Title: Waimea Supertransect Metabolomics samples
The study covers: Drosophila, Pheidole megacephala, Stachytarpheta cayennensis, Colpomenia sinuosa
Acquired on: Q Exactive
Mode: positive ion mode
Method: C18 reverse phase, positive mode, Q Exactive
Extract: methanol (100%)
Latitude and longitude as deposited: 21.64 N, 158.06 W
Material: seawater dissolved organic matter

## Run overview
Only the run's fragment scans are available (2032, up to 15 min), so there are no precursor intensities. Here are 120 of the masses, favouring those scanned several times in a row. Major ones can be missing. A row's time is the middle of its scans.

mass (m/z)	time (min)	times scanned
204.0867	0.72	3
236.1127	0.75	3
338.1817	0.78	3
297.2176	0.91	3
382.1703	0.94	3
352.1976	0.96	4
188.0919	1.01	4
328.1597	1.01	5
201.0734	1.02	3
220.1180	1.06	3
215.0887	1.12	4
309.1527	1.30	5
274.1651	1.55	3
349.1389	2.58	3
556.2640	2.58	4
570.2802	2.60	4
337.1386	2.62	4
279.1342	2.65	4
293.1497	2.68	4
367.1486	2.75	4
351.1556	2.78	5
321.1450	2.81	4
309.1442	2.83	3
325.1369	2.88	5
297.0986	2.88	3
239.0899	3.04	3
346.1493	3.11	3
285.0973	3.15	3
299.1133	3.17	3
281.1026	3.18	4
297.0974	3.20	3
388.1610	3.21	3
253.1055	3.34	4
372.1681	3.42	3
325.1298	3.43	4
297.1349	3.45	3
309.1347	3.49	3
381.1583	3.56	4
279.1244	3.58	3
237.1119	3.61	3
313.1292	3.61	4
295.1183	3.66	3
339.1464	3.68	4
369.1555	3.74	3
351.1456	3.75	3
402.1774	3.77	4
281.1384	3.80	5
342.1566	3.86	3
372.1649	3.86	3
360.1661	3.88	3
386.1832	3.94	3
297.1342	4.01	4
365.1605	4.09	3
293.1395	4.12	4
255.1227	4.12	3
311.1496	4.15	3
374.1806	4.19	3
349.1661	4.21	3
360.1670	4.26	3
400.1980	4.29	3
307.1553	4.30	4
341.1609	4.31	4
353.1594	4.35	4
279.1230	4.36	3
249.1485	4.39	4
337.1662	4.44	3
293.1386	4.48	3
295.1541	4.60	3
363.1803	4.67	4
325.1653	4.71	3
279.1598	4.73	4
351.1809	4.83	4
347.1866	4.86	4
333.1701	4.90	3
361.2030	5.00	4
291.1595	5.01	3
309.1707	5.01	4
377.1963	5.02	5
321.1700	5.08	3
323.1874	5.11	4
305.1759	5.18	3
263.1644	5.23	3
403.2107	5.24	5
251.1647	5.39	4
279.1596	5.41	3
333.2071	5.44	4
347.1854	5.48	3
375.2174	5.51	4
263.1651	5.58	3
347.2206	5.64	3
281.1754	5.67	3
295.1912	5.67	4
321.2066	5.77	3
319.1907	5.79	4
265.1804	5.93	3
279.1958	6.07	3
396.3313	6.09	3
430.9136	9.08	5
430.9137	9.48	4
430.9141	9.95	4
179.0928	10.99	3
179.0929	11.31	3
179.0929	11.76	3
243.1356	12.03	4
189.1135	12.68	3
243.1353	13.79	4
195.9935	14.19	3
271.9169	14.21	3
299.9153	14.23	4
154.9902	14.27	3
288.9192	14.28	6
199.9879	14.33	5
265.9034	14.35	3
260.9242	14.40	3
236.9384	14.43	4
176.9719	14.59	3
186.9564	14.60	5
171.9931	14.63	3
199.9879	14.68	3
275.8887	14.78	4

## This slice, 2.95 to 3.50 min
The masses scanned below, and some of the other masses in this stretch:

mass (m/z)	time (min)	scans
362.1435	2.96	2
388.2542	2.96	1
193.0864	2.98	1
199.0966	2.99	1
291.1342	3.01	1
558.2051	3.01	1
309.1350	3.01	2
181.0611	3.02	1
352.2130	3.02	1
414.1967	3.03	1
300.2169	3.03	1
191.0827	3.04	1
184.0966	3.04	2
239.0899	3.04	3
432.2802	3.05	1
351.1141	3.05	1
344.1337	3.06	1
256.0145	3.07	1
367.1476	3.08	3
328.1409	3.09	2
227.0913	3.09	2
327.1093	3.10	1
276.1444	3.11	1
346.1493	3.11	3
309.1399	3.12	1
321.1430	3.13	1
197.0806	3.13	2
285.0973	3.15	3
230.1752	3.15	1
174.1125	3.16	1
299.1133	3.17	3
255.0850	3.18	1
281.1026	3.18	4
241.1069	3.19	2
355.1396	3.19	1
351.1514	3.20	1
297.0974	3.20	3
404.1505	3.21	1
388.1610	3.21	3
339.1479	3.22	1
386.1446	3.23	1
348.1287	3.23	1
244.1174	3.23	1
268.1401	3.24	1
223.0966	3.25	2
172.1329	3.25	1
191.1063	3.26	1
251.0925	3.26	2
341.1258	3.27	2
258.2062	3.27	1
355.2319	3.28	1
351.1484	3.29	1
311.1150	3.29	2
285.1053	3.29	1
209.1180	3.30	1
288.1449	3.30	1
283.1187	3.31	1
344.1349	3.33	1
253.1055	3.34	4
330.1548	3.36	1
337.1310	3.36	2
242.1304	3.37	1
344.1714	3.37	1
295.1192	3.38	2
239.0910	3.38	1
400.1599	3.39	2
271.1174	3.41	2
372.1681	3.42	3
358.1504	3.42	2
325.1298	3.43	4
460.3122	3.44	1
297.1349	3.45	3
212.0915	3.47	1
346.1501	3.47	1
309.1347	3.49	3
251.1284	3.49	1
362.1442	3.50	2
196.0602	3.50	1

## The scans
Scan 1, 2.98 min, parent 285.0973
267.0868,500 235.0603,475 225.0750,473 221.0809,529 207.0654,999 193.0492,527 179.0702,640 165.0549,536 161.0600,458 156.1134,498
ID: Ion C13H17O7+; neutral C13H16O7, RDBE 6; structure open.
Peaks:
m/z 161.0600 C10H9O2+
m/z 165.0549 C9H9O3+
m/z 179.0702 C10H11O3+
m/z 207.0654 C11H11O4+ (C2H6O3 lost)
m/z 221.0809 C12H13O4+ (CH2O2 + H2O lost)
m/z 235.0603 C12H11O5+
m/z 267.0868 C13H15O6+ (H2O lost)

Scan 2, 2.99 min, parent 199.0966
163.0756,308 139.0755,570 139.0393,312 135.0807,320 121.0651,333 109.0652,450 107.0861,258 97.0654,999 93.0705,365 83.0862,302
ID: Likely formula C10H14O4 ([M+H]+, ion C10H15O4+). Confidence 0.83.
Peaks:
m/z 83.0862 C6H11+
m/z 93.0705 C7H9+
m/z 97.0654 C6H9O+
m/z 107.0861 C8H11+ (C2H4O4 lost)
m/z 109.0652 C7H9O+ (C3H6O3 lost)
m/z 121.0651 C8H9O+ (C2H6O3 lost)
m/z 135.0807 C9H11O+ (CH2O2 + H2O lost)
m/z 139.0393 C7H7O3+ (C3H8O lost)
m/z 139.0755 C8H11O2+ (C2H4O2 lost)
m/z 163.0756 C10H11O2+ (2 H2O lost)

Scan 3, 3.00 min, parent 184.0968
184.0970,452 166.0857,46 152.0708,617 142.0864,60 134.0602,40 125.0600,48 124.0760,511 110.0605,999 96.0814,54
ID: Likely formula C9H13NO3 ([M+H]+, ion C9H14NO3+). Confidence 0.82.
Peaks:
m/z 96.0814 C6H10N+ (C3H4O3 lost)
m/z 110.0605 C6H8NO+ (C3H6O2 lost)
m/z 124.0760 C7H10NO+ (C2H4O2 lost)
m/z 125.0600 C7H9O2+ (C2H5NO lost)
m/z 134.0602 C8H8NO+
m/z 142.0864 C7H12NO2+ (C2H2O lost)
m/z 152.0708 C8H10NO2+ (CH4O lost)
m/z 184.0970 C9H14NO3+ precursor

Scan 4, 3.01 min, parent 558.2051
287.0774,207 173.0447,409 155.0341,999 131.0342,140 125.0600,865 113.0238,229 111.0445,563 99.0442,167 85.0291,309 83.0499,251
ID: Likely formula C21H32O16 ([M+NH4]+, ion C21H36NO16+). Confidence 0.99.
Peaks:
m/z 83.0499 C5H7O+
m/z 85.0291 C4H5O2+
m/z 99.0442 C5H7O2+
m/z 111.0445 C6H7O2+
m/z 113.0238 C5H5O3+
m/z 125.0600 C7H9O2+
m/z 131.0342 C5H7O4+
m/z 155.0341 C7H7O4+
m/z 173.0447 C7H9O5+
m/z 287.0774 C12H15O8+

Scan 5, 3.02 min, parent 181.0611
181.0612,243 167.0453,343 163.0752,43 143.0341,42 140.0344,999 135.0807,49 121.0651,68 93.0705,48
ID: Ion formula C8H9N2O3+; adduct and structure open. Confidence 1.00.
Peaks:
m/z 93.0705 C7H9+ (CN2O3 lost)
m/z 140.0344 C6H6NO3+ (C2H3N lost)
m/z 167.0453 C7H7N2O3+ (CH2 lost)
m/z 181.0612 C8H9N2O3+ precursor

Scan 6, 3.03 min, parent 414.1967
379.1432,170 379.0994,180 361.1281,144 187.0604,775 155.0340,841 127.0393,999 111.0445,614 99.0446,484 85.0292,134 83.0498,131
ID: Likely formula C16H28O11 ([M+NH4]+, ion C16H32NO11+). Confidence 0.90. Class: Organooxygen compounds.
Peaks:
m/z 83.0498 C5H7O+
m/z 85.0292 C4H5O2+
m/z 99.0446 C5H7O2+
m/z 111.0445 C6H7O2+
m/z 127.0393 C6H7O3+
m/z 155.0340 C7H7O4+
m/z 187.0604 C8H11O5+

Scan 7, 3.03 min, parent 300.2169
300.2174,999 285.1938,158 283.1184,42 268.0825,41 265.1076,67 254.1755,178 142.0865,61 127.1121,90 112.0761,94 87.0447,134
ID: Ion formula C16H30NO4+; adduct and structure open. Confidence 0.98.
Peaks:
m/z 87.0447 C4H7O2+
m/z 112.0761 C6H10NO+
m/z 127.1121 C8H15O+
m/z 142.0865 C7H12NO2+
m/z 254.1755 C14H24NO3+ (C2H6O lost)
m/z 300.2174 C16H30NO4+ precursor

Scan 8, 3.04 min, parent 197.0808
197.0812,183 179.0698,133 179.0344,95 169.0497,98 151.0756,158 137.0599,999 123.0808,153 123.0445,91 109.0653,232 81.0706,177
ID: Likely formula C10H12O4 ([M+H]+, ion C10H13O4+). Confidence 0.89.
Peaks:
m/z 81.0706 C6H9+
m/z 109.0653 C7H9O+ (C3H4O3 lost)
m/z 123.0445 C7H7O2+ (C3H6O2 lost)
m/z 123.0808 C8H11O+ (C2H2O3 lost)
m/z 137.0599 C8H9O2+ (C2H4O2 lost)
m/z 151.0756 C9H11O2+ (CH2O2 lost)
m/z 169.0497 C8H9O4+ (C2H4 lost)
m/z 197.0812 C10H13O4+ precursor

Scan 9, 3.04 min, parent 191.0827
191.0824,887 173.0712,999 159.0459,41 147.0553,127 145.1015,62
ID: Likely formula C10H10N2O2 ([M+H]+, ion C10H11N2O2+). Confidence 0.91.
Peaks:
m/z 147.0553 C8H7N2O+ (C2H4O lost)
m/z 173.0712 C10H9N2O+ (H2O lost)
m/z 191.0824 C10H11N2O2+ precursor
Ranked candidates for C10H10N2O2 [M+H]+:
2-[(1S)-1-hydroxyethyl]-1H-quinazolin-4-one, CC(O)c1nc(O)c2ccccc2n1, p=0.12
O=c1[nH]c2cccc3c2n1CCC3O, p=0.06
2-hydroxy-2,3-dihydro-1H-pyrazolo[1,2-a]indazol-5-one, O=c1c2ccccc2n2n1CC(O)C2, p=0.04
other, p=0.78

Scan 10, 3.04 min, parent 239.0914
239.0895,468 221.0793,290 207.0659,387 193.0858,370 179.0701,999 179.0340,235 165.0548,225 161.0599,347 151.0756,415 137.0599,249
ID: Ion formula C12H15O5+; adduct and structure open. Confidence 0.99.
Peaks:
m/z 137.0599 C8H9O2+
m/z 151.0756 C9H11O2+ (C3H4O3 lost)
m/z 161.0599 C10H9O2+ (C2H6O3 lost)
m/z 165.0548 C9H9O3+ (C3H6O2 lost)
m/z 179.0340 C9H7O4+ (C3H8O lost)
m/z 179.0701 C10H11O3+ (C2H4O2 lost)
m/z 193.0858 C11H13O3+ (CH2O2 lost)
m/z 207.0659 C11H11O4+ (CH4O lost)

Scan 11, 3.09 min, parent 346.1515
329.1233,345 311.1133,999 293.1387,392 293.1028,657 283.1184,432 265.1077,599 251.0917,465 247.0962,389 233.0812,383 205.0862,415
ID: Likely formula C15H20O8 ([M+NH4]+, ion C15H24NO8+). Confidence 0.97.
Peaks:
m/z 205.0862 C12H13O3+
m/z 233.0812 C13H13O4+
m/z 251.0917 C13H15O5+
m/z 265.1077 C14H17O5+
m/z 283.1184 C14H19O6+ (CH5NO2 lost)
m/z 293.1028 C15H17O6+ (2 H2O + NH3 lost)
m/z 311.1133 C15H19O7+ (H2O + NH3 lost)
m/z 329.1233 C15H21O8+ (NH3 lost)

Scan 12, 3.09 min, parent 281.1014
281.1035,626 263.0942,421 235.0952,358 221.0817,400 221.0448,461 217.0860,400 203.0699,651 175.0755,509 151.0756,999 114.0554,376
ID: Ion formula C14H17O6+; adduct and structure open. Confidence 0.94.
Peaks:
m/z 151.0756 C9H11O2+
m/z 175.0755 C11H11O2+
m/z 217.0860 C13H13O3+ (CH2O2 + H2O lost)
m/z 221.0448 C11H9O5+ (C3H8O lost)
m/z 221.0817 C12H13O4+ (C2H4O2 lost)
m/z 281.1035 C14H17O6+ precursor

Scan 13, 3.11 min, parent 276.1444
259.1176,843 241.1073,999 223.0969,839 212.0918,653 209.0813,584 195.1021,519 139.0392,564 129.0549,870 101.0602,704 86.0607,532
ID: Ion formula probably C12H22NO6+. Confidence 0.87.
Peaks:
m/z 101.0602 C5H9O2+
m/z 129.0549 C6H9O3+
m/z 139.0392 C7H7O3+
m/z 195.1021 C11H15O3+
m/z 209.0813 C11H13O4+
m/z 212.0918 C10H14NO4+
m/z 223.0969 C12H15O4+ (2 H2O + NH3 lost)
m/z 241.1073 C12H17O5+ (H2O + NH3 lost)
m/z 259.1176 C12H19O6+ (NH3 lost)

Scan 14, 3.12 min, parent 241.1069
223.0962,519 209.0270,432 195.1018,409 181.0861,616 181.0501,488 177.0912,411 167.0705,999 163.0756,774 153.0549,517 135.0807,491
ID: Ion formula C12H17O5+; adduct and structure open. Confidence 1.00.
Peaks:
m/z 135.0807 C9H11O+
m/z 153.0549 C8H9O3+ (C4H8O2 lost)
m/z 163.0756 C10H11O2+ (C2H6O3 lost)
m/z 167.0705 C9H11O3+ (C3H6O2 lost)
m/z 177.0912 C11H13O2+ (CH2O2 + H2O lost)
m/z 181.0501 C9H9O4+ (C3H8O lost)
m/z 181.0861 C10H13O3+ (C2H4O2 lost)
m/z 195.1018 C11H15O3+ (CH2O2 lost)

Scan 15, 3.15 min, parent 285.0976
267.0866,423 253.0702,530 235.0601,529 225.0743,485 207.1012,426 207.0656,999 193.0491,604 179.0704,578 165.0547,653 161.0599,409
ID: Ion formula C13H17O7+; adduct and structure open. Confidence 1.00.
Peaks:
m/z 161.0599 C10H9O2+
m/z 165.0547 C9H9O3+
m/z 179.0704 C10H11O3+
m/z 207.0656 C11H11O4+ (C2H6O3 lost)
m/z 235.0601 C12H11O5+
m/z 267.0866 C13H15O6+ (H2O lost)

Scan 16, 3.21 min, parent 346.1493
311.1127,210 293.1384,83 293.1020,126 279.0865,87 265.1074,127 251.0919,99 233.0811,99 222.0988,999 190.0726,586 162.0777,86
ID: Ion formula C15H24NO8+; adduct and structure open. Another ion of the same compound would help confirm this. Confidence 0.94.
Peaks:
m/z 162.0777 C6H12NO4+
m/z 190.0726 C7H12NO5+
m/z 222.0988 C8H16NO6+
m/z 233.0811 C13H13O4+
m/z 251.0919 C13H15O5+
m/z 265.1074 C14H17O5+
m/z 279.0865 C14H15O6+
m/z 293.1020 C15H17O6+ (2 H2O + NH3 lost)
m/z 311.1127 C15H19O7+ (H2O + NH3 lost)

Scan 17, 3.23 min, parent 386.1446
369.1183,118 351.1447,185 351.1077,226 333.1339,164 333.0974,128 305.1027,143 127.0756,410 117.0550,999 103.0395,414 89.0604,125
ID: Likely formula C17H20O9 ([M+NH4]+, ion C17H24NO9+). Confidence 0.91.
Peaks:
m/z 89.0604 C4H9O2+
m/z 103.0395 C4H7O3+
m/z 117.0550 C5H9O3+
m/z 127.0756 C7H11O2+
m/z 305.1027 C16H17O6+
m/z 333.0974 C17H17O7+ (2 H2O + NH3 lost)
m/z 351.1077 C17H19O8+ (H2O + NH3 lost)
m/z 369.1183 C17H21O9+ (NH3 lost)

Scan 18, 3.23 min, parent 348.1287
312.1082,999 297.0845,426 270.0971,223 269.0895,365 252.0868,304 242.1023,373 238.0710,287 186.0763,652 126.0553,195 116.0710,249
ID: Formula only (level 4): C14H21NO9, [M+H]+.
Peaks:
m/z 116.0710 C5H10NO2+
m/z 126.0553 C6H8NO2+
m/z 186.0763 C8H12NO4+
m/z 238.0710 C11H12NO5+
m/z 242.1023 C11H16NO5+
m/z 252.0868 C12H14NO5+
m/z 269.0895 C12H15NO6+•
m/z 270.0971 C12H16NO6+ (C2H6O3 lost)
m/z 297.0845 C13H15NO7+•
m/z 312.1082 C14H18NO7+ (2 H2O lost)

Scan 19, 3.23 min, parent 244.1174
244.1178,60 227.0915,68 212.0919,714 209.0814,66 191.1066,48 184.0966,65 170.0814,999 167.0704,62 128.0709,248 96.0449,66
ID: Ion formula C11H18NO5+; adduct and structure open. Confidence 1.00.
Peaks:
m/z 96.0449 C5H6NO+
m/z 128.0709 C6H10NO2+
m/z 167.0704 C9H11O3+ (C2H7NO2 lost)
m/z 170.0814 C8H12NO3+ (C3H6O2 lost)
m/z 209.0814 C11H13O4+ (H2O + NH3 lost)
m/z 212.0919 C10H14NO4+ (CH4O lost)
m/z 227.0915 C11H15O5+ (NH3 lost)
m/z 244.1178 C11H18NO5+ precursor

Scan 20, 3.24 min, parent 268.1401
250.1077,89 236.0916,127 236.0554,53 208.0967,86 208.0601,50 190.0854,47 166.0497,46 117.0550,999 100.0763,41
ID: Likely formula C10H18O7 ([M+NH4]+, ion C10H22NO7+). Confidence 0.95.
Peaks:
m/z 117.0550 C5H9O3+
m/z 166.0497 C8H8NO3+

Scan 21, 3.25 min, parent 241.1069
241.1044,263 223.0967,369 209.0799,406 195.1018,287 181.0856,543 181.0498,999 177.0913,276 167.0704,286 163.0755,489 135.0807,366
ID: Likely formula C12H16O5 ([M+H]+, ion C12H17O5+). Confidence 0.84.
Peaks:
m/z 135.0807 C9H11O+
m/z 163.0755 C10H11O2+ (C2H6O3 lost)
m/z 167.0704 C9H11O3+ (C3H6O2 lost)
m/z 177.0913 C11H13O2+ (CH2O2 + H2O lost)
m/z 181.0498 C9H9O4+ (C3H8O lost)
m/z 195.1018 C11H15O3+ (CH2O2 lost)
m/z 223.0967 C12H15O4+ (H2O lost)

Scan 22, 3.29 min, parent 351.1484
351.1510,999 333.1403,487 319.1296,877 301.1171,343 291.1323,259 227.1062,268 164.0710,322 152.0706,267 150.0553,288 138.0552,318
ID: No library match. Formula: undetermined. Mass differences fit H2O to 333.1403.

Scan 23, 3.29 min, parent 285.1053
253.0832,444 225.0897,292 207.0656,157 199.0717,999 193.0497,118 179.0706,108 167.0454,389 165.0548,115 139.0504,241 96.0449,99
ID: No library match. Formula: undetermined. Low-mass fragments fit 96.0449 C5H6NO+.

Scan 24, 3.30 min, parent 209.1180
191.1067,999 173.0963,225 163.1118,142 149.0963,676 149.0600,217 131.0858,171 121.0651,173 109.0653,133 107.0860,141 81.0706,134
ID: Ion formula C12H17O3+; adduct and structure open. Confidence 1.00.
Peaks:
m/z 81.0706 C6H9+
m/z 107.0860 C8H11+
m/z 109.0653 C7H9O+
m/z 121.0651 C8H9O+ (C4H8O2 lost)
m/z 131.0858 C10H11+ (C2H6O3 lost)
m/z 149.0600 C9H9O2+ (C3H8O lost)
m/z 149.0963 C10H13O+ (C2H4O2 lost)
m/z 163.1118 C11H15O+ (CH2O2 lost)
m/z 173.0963 C12H13O+ (2 H2O lost)
m/z 191.1067 C12H15O2+ (H2O lost)

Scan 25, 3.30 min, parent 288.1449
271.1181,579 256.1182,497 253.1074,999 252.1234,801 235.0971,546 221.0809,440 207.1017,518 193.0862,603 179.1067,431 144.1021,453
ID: Ion formula C13H22NO6+; adduct and structure open. Confidence 1.00.
Peaks:
m/z 179.1067 C11H15O2+
m/z 193.0862 C11H13O3+
m/z 207.1017 C12H15O3+
m/z 221.0809 C12H13O4+
m/z 235.0971 C13H15O4+ (2 H2O + NH3 lost)
m/z 252.1234 C13H18NO4+ (2 H2O lost)
m/z 253.1074 C13H17O5+ (H2O + NH3 lost)
m/z 256.1182 C12H18NO5+ (CH4O lost)
m/z 271.1181 C13H19O6+ (NH3 lost)

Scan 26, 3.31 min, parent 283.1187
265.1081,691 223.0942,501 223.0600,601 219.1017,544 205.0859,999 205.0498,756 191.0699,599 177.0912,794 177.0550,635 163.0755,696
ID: Ion formula C14H19O6+; adduct and structure open. Confidence 0.99.
Peaks:
m/z 163.0755 C10H11O2+
m/z 177.0550 C10H9O3+
m/z 177.0912 C11H13O2+
m/z 205.0498 C11H9O4+
m/z 205.0859 C12H13O3+ (C2H6O3 lost)
m/z 219.1017 C13H15O3+ (CH2O2 + H2O lost)
m/z 223.0600 C11H11O5+ (C3H8O lost)
m/z 265.1081 C14H17O5+ (H2O lost)

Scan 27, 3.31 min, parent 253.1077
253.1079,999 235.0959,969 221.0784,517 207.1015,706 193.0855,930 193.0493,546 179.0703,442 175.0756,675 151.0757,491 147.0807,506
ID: Ion formula C13H17O5+; adduct and structure open. Confidence 1.00.
Peaks:
m/z 147.0807 C10H11O+
m/z 151.0757 C9H11O2+
m/z 175.0756 C11H11O2+ (C2H6O3 lost)
m/z 179.0703 C10H11O3+ (C3H6O2 lost)
m/z 207.1015 C12H15O3+ (CH2O2 lost)
m/z 253.1079 C13H17O5+ precursor

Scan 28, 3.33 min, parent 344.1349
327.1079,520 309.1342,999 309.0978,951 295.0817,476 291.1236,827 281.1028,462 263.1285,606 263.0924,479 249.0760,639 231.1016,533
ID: Likely metal adduct ion. Confidence 0.56.

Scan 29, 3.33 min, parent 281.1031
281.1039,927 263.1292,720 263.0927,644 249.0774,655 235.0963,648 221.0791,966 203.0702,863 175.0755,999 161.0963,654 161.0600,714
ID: Ion formula C14H17O6+; adduct and structure open. Confidence 0.94.
Peaks:
m/z 161.0600 C10H9O2+
m/z 161.0963 C11H13O+
m/z 175.0755 C11H11O2+
m/z 203.0702 C12H11O3+ (C2H6O3 lost)
m/z 235.0963 C13H15O4+ (CH2O2 lost)
m/z 249.0774 C13H13O5+ (CH4O lost)
m/z 263.0927 C14H15O5+ (H2O lost)
m/z 281.1039 C14H17O6+ precursor

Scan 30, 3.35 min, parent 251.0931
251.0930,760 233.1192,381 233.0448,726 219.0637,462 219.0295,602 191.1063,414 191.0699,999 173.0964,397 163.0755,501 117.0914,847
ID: Ion formula probably C13H15O5+.

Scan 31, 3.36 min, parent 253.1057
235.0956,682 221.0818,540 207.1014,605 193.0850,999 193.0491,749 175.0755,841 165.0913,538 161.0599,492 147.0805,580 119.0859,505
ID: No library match. Ranked ion formulas (unconfirmed): C7H18N4O4P+ 0.36. Mass differences fit H2O to 235.0956, CH2O2 to 207.1014, C2H4O2 to 193.0850. Low-mass fragments fit 119.0859 C9H11+.

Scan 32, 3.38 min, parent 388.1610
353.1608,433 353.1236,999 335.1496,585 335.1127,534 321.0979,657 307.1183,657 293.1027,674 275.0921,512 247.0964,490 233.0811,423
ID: Ion formula C17H26NO9+; adduct and structure open. Confidence 1.00.
Peaks:
m/z 247.0964 C14H15O4+
m/z 275.0921 C15H15O5+
m/z 293.1027 C15H17O6+
m/z 307.1183 C16H19O6+
m/z 321.0979 C16H17O7+
m/z 335.1127 C17H19O7+ (2 H2O + NH3 lost)
m/z 353.1236 C17H21O8+ (H2O + NH3 lost)

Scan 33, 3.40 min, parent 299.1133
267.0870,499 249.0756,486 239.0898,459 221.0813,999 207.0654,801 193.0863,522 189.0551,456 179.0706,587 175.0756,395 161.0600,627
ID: Likely formula C14H18O7 ([M+H]+, ion C14H19O7+). Confidence 0.90.
Peaks:
m/z 161.0600 C10H9O2+
m/z 175.0756 C11H11O2+
m/z 179.0706 C10H11O3+
m/z 189.0551 C11H9O3+
m/z 193.0863 C11H13O3+
m/z 207.0654 C11H11O4+ (C3H8O3 lost)
m/z 221.0813 C12H13O4+ (C2H6O3 lost)
m/z 249.0756 C13H13O5+
m/z 267.0870 C13H15O6+ (CH4O lost)

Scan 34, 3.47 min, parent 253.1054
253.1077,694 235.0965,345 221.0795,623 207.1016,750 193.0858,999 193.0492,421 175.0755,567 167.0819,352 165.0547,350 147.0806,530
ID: Ion formula C13H17O5+; adduct and structure open. Confidence 1.00.
Peaks:
m/z 147.0806 C10H11O+
m/z 165.0547 C9H9O3+ (C4H8O2 lost)
m/z 175.0755 C11H11O2+ (C2H6O3 lost)
m/z 193.0858 C11H13O3+ (C2H4O2 lost)
m/z 207.1016 C12H15O3+ (CH2O2 lost)
m/z 235.0965 C13H15O4+ (H2O lost)
m/z 253.1077 C13H17O5+ precursor

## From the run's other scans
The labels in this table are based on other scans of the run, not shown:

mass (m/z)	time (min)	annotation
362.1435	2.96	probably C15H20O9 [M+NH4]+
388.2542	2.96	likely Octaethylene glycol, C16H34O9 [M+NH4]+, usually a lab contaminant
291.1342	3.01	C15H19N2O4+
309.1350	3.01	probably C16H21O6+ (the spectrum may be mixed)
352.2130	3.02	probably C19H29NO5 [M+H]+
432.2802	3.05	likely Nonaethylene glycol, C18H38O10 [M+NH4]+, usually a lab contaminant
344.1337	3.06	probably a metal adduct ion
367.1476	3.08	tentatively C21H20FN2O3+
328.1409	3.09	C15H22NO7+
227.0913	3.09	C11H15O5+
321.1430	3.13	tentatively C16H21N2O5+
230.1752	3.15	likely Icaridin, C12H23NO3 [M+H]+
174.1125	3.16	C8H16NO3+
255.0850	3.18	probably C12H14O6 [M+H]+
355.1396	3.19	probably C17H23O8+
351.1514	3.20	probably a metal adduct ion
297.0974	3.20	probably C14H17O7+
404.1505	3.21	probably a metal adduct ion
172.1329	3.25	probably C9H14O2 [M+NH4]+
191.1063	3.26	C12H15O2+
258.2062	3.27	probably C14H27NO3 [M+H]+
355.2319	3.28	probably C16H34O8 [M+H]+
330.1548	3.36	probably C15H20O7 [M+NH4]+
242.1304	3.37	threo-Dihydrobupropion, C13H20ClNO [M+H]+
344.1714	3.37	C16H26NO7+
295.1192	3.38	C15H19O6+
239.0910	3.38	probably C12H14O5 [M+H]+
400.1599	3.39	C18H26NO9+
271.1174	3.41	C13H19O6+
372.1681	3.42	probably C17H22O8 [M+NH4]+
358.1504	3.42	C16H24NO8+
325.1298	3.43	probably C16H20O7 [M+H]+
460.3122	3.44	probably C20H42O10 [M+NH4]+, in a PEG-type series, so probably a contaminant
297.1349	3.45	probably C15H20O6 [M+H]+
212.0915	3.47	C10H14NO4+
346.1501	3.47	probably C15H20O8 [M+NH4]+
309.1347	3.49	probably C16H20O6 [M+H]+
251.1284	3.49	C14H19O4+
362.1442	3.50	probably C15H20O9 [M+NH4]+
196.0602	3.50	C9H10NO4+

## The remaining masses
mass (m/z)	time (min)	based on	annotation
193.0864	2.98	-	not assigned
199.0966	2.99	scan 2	probably C10H14O4 [M+H]+
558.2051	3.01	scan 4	probably C21H32O16 [M+NH4]+
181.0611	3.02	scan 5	C8H9N2O3+
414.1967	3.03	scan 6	probably C16H28O11 [M+NH4]+
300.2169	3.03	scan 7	C16H30NO4+
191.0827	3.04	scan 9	probably C10H10N2O2 [M+H]+
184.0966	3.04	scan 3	probably C9H13NO3 [M+H]+
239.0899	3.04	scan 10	C12H15O5+
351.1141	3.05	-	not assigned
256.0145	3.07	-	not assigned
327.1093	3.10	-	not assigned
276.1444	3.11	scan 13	tentatively C12H22NO6+
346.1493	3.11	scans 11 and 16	probably C15H20O8 [M+NH4]+
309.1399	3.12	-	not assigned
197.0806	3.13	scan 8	probably C10H12O4 [M+H]+
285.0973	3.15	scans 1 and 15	C13H17O7+
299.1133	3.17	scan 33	probably C14H18O7 [M+H]+
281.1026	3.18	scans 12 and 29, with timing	probably [M+H-H2O]+ of the molecule that gives 299.1133 (C14H18O7)
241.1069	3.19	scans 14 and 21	probably C12H16O5 [M+H]+
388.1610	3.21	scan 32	C17H26NO9+
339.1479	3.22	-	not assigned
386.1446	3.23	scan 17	probably C17H20O9 [M+NH4]+
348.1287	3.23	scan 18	probably C14H21NO9 [M+H]+
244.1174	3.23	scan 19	C11H18NO5+
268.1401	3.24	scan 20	probably C10H18O7 [M+NH4]+
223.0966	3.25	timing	probably [M+H-H2O]+ of the molecule that gives 241.1069 (C12H16O5)
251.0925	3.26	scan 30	tentatively C13H15O5+
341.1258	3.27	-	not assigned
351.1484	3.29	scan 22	not assigned
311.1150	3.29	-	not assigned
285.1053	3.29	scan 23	not assigned
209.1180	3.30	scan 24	C12H17O3+
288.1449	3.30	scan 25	C13H22NO6+
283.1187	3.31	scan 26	C14H19O6+
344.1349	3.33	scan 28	probably a metal adduct ion
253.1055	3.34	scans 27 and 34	C13H17O5+
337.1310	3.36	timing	probably [M+H-H2O]+ of the molecule that gives 372.1681 (C17H22O8)

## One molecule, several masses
- At 3.17 min, 2 masses probably come from one molecule, C14H18O7: 299.1133 [M+H]+ and 281.1026 [M+H-H2O]+.
- At 3.19 min, 2 masses probably come from one molecule, C12H16O5: 241.1069 [M+H]+ and 223.0966 [M+H-H2O]+.
- At 3.42 min, 2 masses probably come from one molecule, C17H22O8: 372.1681 [M+NH4]+ and 337.1310 [M+H-H2O]+.